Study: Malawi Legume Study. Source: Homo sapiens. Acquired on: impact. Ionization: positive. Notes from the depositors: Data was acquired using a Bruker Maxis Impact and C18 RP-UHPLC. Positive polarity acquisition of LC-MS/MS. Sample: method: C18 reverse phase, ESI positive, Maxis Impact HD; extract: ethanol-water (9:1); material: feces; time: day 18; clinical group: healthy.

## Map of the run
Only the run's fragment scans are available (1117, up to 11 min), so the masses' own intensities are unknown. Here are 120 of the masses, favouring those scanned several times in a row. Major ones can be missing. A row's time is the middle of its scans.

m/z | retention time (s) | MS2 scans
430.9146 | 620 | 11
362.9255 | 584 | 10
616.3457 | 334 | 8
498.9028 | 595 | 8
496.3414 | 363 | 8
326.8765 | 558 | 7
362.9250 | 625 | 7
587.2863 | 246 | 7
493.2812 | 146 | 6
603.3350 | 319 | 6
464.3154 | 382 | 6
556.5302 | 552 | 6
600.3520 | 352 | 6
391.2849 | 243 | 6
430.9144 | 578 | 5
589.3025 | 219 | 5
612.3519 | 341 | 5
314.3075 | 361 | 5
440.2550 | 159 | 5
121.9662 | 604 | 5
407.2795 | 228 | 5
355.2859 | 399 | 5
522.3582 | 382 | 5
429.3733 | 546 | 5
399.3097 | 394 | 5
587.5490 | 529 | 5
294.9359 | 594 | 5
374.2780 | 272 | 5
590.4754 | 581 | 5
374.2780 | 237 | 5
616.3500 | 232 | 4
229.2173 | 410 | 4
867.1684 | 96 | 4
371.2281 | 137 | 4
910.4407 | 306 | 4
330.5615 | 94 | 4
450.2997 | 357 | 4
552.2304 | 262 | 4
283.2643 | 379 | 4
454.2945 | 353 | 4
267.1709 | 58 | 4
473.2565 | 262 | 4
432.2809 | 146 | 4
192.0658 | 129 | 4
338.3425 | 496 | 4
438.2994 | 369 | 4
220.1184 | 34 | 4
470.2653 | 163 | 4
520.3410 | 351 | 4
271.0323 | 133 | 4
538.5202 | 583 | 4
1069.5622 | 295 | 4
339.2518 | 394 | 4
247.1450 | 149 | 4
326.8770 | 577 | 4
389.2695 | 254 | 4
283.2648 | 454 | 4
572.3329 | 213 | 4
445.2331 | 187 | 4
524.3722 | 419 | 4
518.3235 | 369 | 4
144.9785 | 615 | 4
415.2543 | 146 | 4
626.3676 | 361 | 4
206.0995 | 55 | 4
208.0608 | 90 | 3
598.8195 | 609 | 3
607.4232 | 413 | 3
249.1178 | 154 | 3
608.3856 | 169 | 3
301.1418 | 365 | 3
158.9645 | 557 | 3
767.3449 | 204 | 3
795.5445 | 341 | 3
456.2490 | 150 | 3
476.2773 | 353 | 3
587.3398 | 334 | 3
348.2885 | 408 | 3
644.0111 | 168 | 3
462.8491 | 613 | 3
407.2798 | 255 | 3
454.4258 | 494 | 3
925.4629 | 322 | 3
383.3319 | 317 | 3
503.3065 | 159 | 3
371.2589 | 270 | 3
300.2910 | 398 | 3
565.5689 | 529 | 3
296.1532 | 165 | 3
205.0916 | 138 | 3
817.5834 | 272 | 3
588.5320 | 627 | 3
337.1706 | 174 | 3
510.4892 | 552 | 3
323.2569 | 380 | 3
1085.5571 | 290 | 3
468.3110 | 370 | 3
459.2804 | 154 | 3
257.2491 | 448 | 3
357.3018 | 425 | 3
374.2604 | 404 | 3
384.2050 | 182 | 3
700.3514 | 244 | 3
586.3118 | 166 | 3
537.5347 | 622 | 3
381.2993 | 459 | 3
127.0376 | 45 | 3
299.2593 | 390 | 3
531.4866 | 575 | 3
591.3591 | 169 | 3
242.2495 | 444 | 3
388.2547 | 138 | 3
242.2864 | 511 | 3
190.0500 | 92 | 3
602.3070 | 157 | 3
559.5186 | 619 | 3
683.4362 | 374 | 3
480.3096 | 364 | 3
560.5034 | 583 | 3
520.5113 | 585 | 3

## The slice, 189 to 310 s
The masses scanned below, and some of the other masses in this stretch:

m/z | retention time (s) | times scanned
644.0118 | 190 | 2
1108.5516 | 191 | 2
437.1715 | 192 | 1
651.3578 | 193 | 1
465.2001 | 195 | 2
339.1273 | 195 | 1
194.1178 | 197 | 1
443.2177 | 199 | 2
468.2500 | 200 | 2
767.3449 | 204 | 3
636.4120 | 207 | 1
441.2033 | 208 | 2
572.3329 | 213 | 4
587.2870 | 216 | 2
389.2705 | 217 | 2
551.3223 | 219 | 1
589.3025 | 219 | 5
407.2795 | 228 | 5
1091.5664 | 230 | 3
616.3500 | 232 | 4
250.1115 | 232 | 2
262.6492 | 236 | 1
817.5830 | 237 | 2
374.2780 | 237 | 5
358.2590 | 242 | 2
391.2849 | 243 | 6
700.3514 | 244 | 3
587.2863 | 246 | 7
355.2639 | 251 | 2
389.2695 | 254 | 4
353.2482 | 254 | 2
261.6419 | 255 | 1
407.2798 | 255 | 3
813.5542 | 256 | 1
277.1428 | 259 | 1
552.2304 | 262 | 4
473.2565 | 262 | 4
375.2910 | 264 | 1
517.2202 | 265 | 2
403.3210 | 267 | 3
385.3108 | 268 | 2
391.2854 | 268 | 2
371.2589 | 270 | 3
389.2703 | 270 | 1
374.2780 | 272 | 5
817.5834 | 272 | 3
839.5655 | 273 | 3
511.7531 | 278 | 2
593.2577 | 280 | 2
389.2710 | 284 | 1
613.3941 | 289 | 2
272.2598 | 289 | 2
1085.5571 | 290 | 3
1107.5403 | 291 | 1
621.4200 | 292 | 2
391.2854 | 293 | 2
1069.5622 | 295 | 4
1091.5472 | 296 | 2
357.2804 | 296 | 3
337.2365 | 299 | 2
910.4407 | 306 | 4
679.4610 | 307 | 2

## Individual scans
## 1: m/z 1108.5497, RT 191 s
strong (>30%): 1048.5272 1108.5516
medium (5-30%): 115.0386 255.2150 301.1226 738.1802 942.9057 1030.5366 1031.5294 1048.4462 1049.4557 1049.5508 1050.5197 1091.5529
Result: Best ion formula, uncertain: C52H86NO24+. A better scan would help confirm this.
Annotated peaks: 1108.5516 C52H86NO24+ (precursor); 1050.5197 C49H80NO23+ loss of C3H6O; 1049.5508 C51H85O22+ loss of CHNO2; 1048.5272 C50H82NO22+ loss of C2H4O2; 1031.5294 C47H83O24+ loss of C5H3N; 301.1226 C21H17O2+; 115.0386 C5H7O3+

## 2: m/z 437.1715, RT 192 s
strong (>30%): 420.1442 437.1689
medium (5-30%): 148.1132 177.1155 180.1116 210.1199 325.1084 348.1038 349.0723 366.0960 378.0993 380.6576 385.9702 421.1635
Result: Best ion formula, uncertain: C24H25N2O6+. A better scan would help confirm this.
Annotated peaks: 437.1689 C24H25N2O6+ (precursor); 420.1442 C24H22NO6+ loss of NH3; 378.0993 C21H16NO6+ loss of C3H9N; 366.0960 C20H16NO6+ loss of C4H9N; 349.0723 C20H13O6+ loss of C4H12N2; 348.1038 C24H14NO2+; 325.1084 C19H17O5+; 148.1132 C10H14N+

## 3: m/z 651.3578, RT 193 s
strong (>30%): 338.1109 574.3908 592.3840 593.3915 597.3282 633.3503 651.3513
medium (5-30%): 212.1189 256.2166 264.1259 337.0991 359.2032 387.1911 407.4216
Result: Precursor loses H2O to 633.3503, 3 H2O to 597.3282.

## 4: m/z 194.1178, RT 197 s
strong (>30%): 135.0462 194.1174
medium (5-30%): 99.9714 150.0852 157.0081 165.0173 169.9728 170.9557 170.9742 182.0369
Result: Best ion formula, uncertain: C11H16NO2+.

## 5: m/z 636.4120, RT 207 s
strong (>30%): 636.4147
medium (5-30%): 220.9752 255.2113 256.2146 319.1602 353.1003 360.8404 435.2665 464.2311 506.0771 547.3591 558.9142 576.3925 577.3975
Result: Best ion formula, uncertain: C35H58NO9+. A better scan would help confirm this.

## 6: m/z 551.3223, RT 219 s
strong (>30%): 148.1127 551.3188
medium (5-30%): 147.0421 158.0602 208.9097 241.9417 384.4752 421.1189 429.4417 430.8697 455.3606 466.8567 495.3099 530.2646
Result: By mass alone: 148.1127 C10H14N+.

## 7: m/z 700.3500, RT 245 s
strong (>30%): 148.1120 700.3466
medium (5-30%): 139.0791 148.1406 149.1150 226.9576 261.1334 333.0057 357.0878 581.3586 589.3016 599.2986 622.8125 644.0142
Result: Tentatively Adouetine Z, CN(C)C(Cc1ccccc1)C(=O)N1CCCC1C(=O)NC1C(O)=NC(Cc2ccccc2)C(O)=NC=Cc2ccc(cc2)OC1c1ccccc1 or a related isomer (C42H45N5O5, [M+H]+). Likely class: Carboxylic acids and derivatives.
Annotated peaks: 700.3466 C42H46N5O5+ (precursor); 599.2986 C38H39N4O3+; 357.0878 C21H13N2O4+; 261.1334 C13H17N4O2+; 148.1120 C10H14N+

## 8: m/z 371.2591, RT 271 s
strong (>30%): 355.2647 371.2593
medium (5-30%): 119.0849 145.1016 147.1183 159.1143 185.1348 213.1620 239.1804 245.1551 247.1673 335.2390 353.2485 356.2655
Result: Ion C24H35O3+, likely [M+H-2H2O]+ of C24H38O5; structure open.

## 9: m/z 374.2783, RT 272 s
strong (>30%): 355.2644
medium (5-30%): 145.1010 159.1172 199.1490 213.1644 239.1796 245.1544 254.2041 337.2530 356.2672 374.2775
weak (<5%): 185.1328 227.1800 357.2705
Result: Candidate ion formulas, none certain: C22H36N3O2+, score 0.73. Top candidate: [M+H]+ of C22H35N3O2. Assuming C22H36N3O2+: assigned ions: 245.1544 C16H21O2+, 239.1796 C18H23+, 227.1800 C17H23+, 213.1644 C16H21+, 199.1490 C15H19+, 159.1172 C12H15+, 145.1010 C11H13+.

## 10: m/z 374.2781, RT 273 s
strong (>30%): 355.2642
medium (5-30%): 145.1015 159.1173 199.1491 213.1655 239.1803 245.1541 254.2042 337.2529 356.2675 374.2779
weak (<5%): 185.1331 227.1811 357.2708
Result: Candidate ion formulas, none certain: C22H36N3O2+, score 0.70. Top candidate: [M+H]+ of C22H35N3O2. Assuming C22H36N3O2+: assigned product ions: 245.1541 C16H21O2+, 239.1803 C18H23+, 213.1655 C16H21+, 199.1491 C15H19+, 185.1331 C14H17+, 159.1173 C12H15+, 145.1015 C11H13+.

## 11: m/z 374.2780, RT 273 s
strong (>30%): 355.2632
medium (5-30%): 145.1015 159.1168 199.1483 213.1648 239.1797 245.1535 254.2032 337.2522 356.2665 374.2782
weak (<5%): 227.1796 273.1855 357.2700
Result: Candidate ion formulas, none certain: C22H36N3O2+, score 0.65. Top candidate: [M+H]+ of C22H35N3O2. Assuming C22H36N3O2+: fragment formulas: 273.1855 C18H25O2+, 245.1535 C16H21O2+, 239.1797 C18H23+, 227.1796 C17H23+, 213.1648 C16H21+, 199.1483 C15H19+, 159.1168 C12H15+, 145.1015 C11H13+.

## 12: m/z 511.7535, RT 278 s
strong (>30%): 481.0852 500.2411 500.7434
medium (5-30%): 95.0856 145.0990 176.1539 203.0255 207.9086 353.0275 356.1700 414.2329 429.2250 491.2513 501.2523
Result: By mass alone: 95.0856 C7H11+.

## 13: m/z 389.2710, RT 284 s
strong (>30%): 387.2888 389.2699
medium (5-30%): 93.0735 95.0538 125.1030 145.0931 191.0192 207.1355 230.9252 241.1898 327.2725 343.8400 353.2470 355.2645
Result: Best ion formula, uncertain: C24H37O4+. A better scan would help confirm this. Some main peaks are unassigned, so the spectrum may be mixed.

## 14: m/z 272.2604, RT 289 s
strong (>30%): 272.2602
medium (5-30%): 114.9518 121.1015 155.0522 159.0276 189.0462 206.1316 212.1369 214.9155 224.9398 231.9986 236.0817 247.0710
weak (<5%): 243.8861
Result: Best ion formula, uncertain: C16H34NO2+. A better scan would help confirm this.

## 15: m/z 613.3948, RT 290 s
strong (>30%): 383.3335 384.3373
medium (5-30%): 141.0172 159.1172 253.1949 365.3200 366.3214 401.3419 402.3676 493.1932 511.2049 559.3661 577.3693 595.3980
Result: Ion C33H57O10+, likely [M+H]+ of C33H56O10; structure open. Likely class: Steroids and steroid derivatives.
Structure candidates for C33H56O10 [M+H]+, most likely first: cholestane-3,7,12,25-tetrol-3-glucuronide, CC(CCCC(C)(C)O)C1CCC2C3C(O)CC4CC(OC5OC(C(=O)O)C(O)C(O)C5O)CCC4(C)C3CC(O)C12C, p=22%; something else, p=78%
Annotated peaks: 577.3693 C33H53O8+ loss of 2 H2O; 559.3661 C33H51O7+ loss of 3 H2O; 401.3419 C27H45O2+; 383.3335 C27H43O+; 253.1949 C19H25+; 159.1172 C12H15+; 141.0172 C6H5O4+

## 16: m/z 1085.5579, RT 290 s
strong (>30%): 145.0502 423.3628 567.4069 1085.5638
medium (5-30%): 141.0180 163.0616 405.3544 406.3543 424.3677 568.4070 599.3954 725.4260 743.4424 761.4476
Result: Tentatively CC1=C(O)C(=O)CC(OC2CC(C)(C)CC3C4=CCC5C6(C)CCC(OC7OC(C(=O)O)C(O)C(O)C7OC7OC(CO)C(O)C(O)C7OC7OC(CO)C(O)C(O)C7O)C(C)(CO)C6CCC5(C)C4(C)CCC23C)O1 or a related isomer (C54H84O22, [M+H]+). Likely class: Prenol lipids.
Annotated peaks: 1085.5638 C54H85O22+ (precursor); 761.4476 C42H65O12+; 725.4260 C42H61O10+; 599.3954 C36H55O7+; 423.3628 C30H47O+; 145.0502 C6H9O4+; 141.0180 C6H5O4+

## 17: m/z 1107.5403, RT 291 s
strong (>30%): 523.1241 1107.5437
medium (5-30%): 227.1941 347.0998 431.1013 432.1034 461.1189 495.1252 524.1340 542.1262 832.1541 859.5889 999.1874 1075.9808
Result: Comes out with scan 16, and the two masses fit one molecule, C54H84O22, as [M+H]+ there and [M+Na]+ here. So this ion is probably C54H84NaO22+.

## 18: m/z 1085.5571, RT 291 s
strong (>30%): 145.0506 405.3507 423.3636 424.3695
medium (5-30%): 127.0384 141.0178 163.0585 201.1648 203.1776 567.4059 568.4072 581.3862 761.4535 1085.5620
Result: Tentatively CC1=C(O)C(=O)CC(OC2CC(C)(C)CC3C4=CCC5C6(C)CCC(OC7OC(C(=O)O)C(O)C(O)C7OC7OC(CO)C(O)C(O)C7OC7OC(CO)C(O)C(O)C7O)C(C)(CO)C6CCC5(C)C4(C)CCC23C)O1 or a related isomer (C54H84O22, [M+H]+). Likely class: Prenol lipids.
Annotated peaks: 1085.5620 C54H85O22+ (precursor); 423.3636 C30H47O+; 405.3507 C30H45+; 201.1648 C15H21+; 145.0506 C6H9O4+; 141.0178 C6H5O4+; 127.0384 C6H7O3+

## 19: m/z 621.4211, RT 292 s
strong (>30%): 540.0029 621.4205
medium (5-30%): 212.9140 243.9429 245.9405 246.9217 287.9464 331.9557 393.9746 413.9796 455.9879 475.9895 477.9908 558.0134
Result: Best ion formula, uncertain: C30H62NaO11+. Another ion of the same compound would help confirm this. Some main peaks are unassigned, so the spectrum may be mixed.

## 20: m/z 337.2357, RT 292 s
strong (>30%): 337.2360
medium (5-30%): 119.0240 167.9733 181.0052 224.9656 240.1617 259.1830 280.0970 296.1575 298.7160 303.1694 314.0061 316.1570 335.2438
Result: Best ion formula, uncertain: C20H33O4+. A better scan would help confirm this.

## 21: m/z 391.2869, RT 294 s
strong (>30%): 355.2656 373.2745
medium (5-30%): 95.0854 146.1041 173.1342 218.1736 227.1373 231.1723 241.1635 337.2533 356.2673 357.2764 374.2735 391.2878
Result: Ion formula C24H39O4+; adduct and structure open. A better scan would help confirm this.
Annotated peaks: 391.2878 C24H39O4+ (precursor); 373.2745 C24H37O3+ loss of H2O; 355.2656 C24H35O2+ loss of 2 H2O; 337.2533 C24H33O+ loss of 3 H2O; 95.0854 C7H11+

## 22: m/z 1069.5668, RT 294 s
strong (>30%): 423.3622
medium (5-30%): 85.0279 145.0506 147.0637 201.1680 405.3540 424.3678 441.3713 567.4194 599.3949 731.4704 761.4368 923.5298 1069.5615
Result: Tentatively Soyasaponin bg, CC1=C(O)C(=O)CC(OC2CC(C)(C)CC3C4=CCC5C6(C)CCC(OC7OC(C(=O)O)C(O)C(O)C7OC7OC(CO)C(O)C(O)C7OC7OC(C)C(O)C(O)C7O)C(C)(CO)C6CCC5(C)C4(C)CCC23C)O1 or a related isomer (C54H84O21, [M+H]+).
Annotated peaks: 1069.5615 C54H85O21+ (precursor); 923.5298 C49H79O16+; 761.4368 C38H65O15+; 731.4704 C42H67O10+; 599.3949 C36H55O7+; 441.3713 C30H49O2+; 423.3622 C30H47O+; 405.3540 C30H45+; 145.0506 C6H9O4+; 85.0279 C4H5O2+

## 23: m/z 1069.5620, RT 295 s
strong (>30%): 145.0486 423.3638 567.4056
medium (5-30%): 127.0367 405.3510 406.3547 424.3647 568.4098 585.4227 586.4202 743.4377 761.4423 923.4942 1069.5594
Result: Tentatively Soyasaponin bg, CC1=C(O)C(=O)CC(OC2CC(C)(C)CC3C4=CCC5C6(C)CCC(OC7OC(C(=O)O)C(O)C(O)C7OC7OC(CO)C(O)C(O)C7OC7OC(C)C(O)C(O)C7O)C(C)(CO)C6CCC5(C)C4(C)CCC23C)O1 or a related isomer (C54H84O21, [M+H]+).
Annotated peaks: 1069.5594 C54H85O21+ (precursor); 923.4942 C48H75O17+; 761.4423 C42H65O12+; 423.3638 C30H47O+; 405.3510 C30H45+; 145.0486 C6H9O4+

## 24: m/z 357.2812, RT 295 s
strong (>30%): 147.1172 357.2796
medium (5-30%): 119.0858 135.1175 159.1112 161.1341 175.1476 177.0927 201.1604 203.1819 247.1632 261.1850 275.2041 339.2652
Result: Best ion formula, uncertain: C24H37O2+.

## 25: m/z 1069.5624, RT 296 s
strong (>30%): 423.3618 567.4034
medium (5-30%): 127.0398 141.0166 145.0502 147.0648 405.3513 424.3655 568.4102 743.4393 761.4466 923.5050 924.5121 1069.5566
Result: Tentatively Soyasaponin bg, CC1=C(O)C(=O)CC(OC2CC(C)(C)CC3C4=CCC5C6(C)CCC(OC7OC(C(=O)O)C(O)C(O)C7OC7OC(CO)C(O)C(O)C7OC7OC(C)C(O)C(O)C7O)C(C)(CO)C6CCC5(C)C4(C)CCC23C)O1 or a related isomer (C54H84O21, [M+H]+).
Annotated peaks: 1069.5566 C54H85O21+ (precursor); 923.5050 C48H75O17+; 761.4466 C42H65O12+; 423.3618 C30H47O+; 405.3513 C30H45+; 147.0648 C6H11O4+; 145.0502 C6H9O4+; 127.0398 C6H7O3+

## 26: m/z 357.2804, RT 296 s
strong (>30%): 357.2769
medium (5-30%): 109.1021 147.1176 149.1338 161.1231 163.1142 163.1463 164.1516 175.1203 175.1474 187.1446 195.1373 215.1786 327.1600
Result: Best ion formula, uncertain: C24H37O2+.

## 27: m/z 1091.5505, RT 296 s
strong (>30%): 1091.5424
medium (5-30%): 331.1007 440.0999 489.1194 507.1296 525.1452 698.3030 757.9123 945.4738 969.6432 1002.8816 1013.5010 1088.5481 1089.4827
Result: Comes out with scan 22, and the two masses fit one molecule, C54H84O21, as [M+H]+ there and [M+Na]+ here. That would make the ion C54H84NaO21+.

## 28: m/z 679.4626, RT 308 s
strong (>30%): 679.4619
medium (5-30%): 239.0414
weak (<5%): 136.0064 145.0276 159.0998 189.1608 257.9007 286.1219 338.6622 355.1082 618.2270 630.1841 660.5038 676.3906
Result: Best ion formula, uncertain: C33H68NaO12+. Another ion of the same compound would help confirm this.

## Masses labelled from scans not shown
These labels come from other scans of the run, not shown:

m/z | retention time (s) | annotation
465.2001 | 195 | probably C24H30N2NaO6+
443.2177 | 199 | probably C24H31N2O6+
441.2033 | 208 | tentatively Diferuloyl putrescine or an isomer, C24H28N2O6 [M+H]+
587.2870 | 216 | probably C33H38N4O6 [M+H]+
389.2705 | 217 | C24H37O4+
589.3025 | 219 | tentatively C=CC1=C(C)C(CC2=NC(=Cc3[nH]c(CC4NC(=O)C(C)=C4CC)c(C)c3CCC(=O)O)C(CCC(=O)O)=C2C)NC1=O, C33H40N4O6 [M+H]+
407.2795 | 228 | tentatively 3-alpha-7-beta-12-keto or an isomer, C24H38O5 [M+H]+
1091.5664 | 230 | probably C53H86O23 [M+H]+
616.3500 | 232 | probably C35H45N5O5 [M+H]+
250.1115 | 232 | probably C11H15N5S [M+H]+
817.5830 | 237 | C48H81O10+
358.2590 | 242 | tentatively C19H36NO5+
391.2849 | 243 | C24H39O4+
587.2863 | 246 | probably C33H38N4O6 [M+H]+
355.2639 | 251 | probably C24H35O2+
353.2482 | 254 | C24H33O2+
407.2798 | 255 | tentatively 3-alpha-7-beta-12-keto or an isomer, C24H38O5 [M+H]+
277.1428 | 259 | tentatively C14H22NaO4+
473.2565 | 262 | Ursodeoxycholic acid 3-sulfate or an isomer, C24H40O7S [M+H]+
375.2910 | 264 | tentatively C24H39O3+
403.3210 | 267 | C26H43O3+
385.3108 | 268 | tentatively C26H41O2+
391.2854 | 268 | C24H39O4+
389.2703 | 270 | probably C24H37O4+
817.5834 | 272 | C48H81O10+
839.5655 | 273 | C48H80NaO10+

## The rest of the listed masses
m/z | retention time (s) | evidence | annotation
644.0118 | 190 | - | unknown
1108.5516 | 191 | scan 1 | tentatively C52H86NO24+
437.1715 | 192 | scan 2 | tentatively C24H25N2O6+
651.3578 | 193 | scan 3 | unknown
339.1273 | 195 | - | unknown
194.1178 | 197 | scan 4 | tentatively C11H16NO2+
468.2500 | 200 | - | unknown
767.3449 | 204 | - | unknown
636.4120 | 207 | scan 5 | tentatively C35H58NO9+
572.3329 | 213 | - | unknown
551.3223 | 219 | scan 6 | unknown
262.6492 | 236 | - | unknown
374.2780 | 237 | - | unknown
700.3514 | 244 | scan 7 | tentatively Adouetine Z or an isomer, C42H45N5O5 [M+H]+
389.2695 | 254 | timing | probably [M+H-H2O]+ of the molecule that gives 407.2798 (tentatively 3-alpha-7-beta-12-keto or an isomer)
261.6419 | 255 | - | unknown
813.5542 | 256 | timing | probably [2M+H]+ of the molecule that gives 407.2798 (tentatively 3-alpha-7-beta-12-keto or an isomer)
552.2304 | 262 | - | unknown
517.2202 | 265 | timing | probably [M+2Na-H]+ of the molecule that gives 473.2565 (Ursodeoxycholic acid 3-sulfate or an isomer)
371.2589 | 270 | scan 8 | probably C24H38O5 [M+H-2H2O]+
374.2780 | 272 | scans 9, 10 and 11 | unknown
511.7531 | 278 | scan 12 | unknown
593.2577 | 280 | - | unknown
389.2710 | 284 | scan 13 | tentatively C24H37O4+ (the spectrum may be mixed)
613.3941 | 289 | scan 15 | probably C33H56O10 [M+H]+
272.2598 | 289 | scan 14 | tentatively C16H34NO2+
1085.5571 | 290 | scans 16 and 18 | tentatively CC1=C(O)C(=O)CC(OC2CC(C)(C)CC3C4=CCC5C6(C)CCC(OC7OC(C(=O)O)C(O)C(O)C7OC7OC(CO)C(O)C(O)C7OC7OC(CO)C(O)C(O)C7O)C(C)(CO)C6CCC5(C)C4(C)CCC23C)O1 or an isomer, C54H84O22 [M+H]+
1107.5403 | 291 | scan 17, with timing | probably [M+Na]+ of the molecule that gives 1085.5571 (C54H84O22)
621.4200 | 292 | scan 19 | tentatively C30H62NaO11+ (the spectrum may be mixed)
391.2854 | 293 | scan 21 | probably C24H39O4+
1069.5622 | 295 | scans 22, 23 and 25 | tentatively Soyasaponin bg or an isomer, C54H84O21 [M+H]+
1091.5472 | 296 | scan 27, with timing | probably [M+Na]+ of the molecule that gives 1069.5622 (tentatively Soyasaponin bg or an isomer)
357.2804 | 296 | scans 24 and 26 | tentatively C24H37O2+
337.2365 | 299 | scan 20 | tentatively C20H33O4+
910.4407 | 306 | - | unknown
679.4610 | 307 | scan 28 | tentatively C33H68NaO12+

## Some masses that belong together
- At 255 s, 3 masses probably come from one molecule, tentatively 3-alpha-7-beta-12-keto or an isomer (C24H38O5): 407.2798 [M+H]+, 389.2695 [M+H-H2O]+ and 813.5542 [2M+H]+.
- At 262 s, 2 masses probably come from one molecule, Ursodeoxycholic acid 3-sulfate or an isomer (C24H40O7S): 473.2565 [M+H]+ and 517.2202 [M+2Na-H]+.
- At 290 s, 2 masses probably come from one molecule, tentatively CC1=C(O)C(=O)CC(OC2CC(C)(C)CC3C4=CCC5C6(C)CCC(OC7OC(C(=O)O)C(O)C(O)C7OC7OC(CO)C(O)C(O)C7OC7OC(CO)C(O)C(O)C7O)C(C)(CO)C6CCC5(C)C4(C)CCC23C)O1 or an isomer (C54H84O22): 1085.5571 [M+H]+ and 1107.5403 [M+Na]+.
- At 295 s, 2 masses probably come from one molecule, tentatively Soyasaponin bg or an isomer (C54H84O21): 1069.5622 [M+H]+ and 1091.5472 [M+Na]+.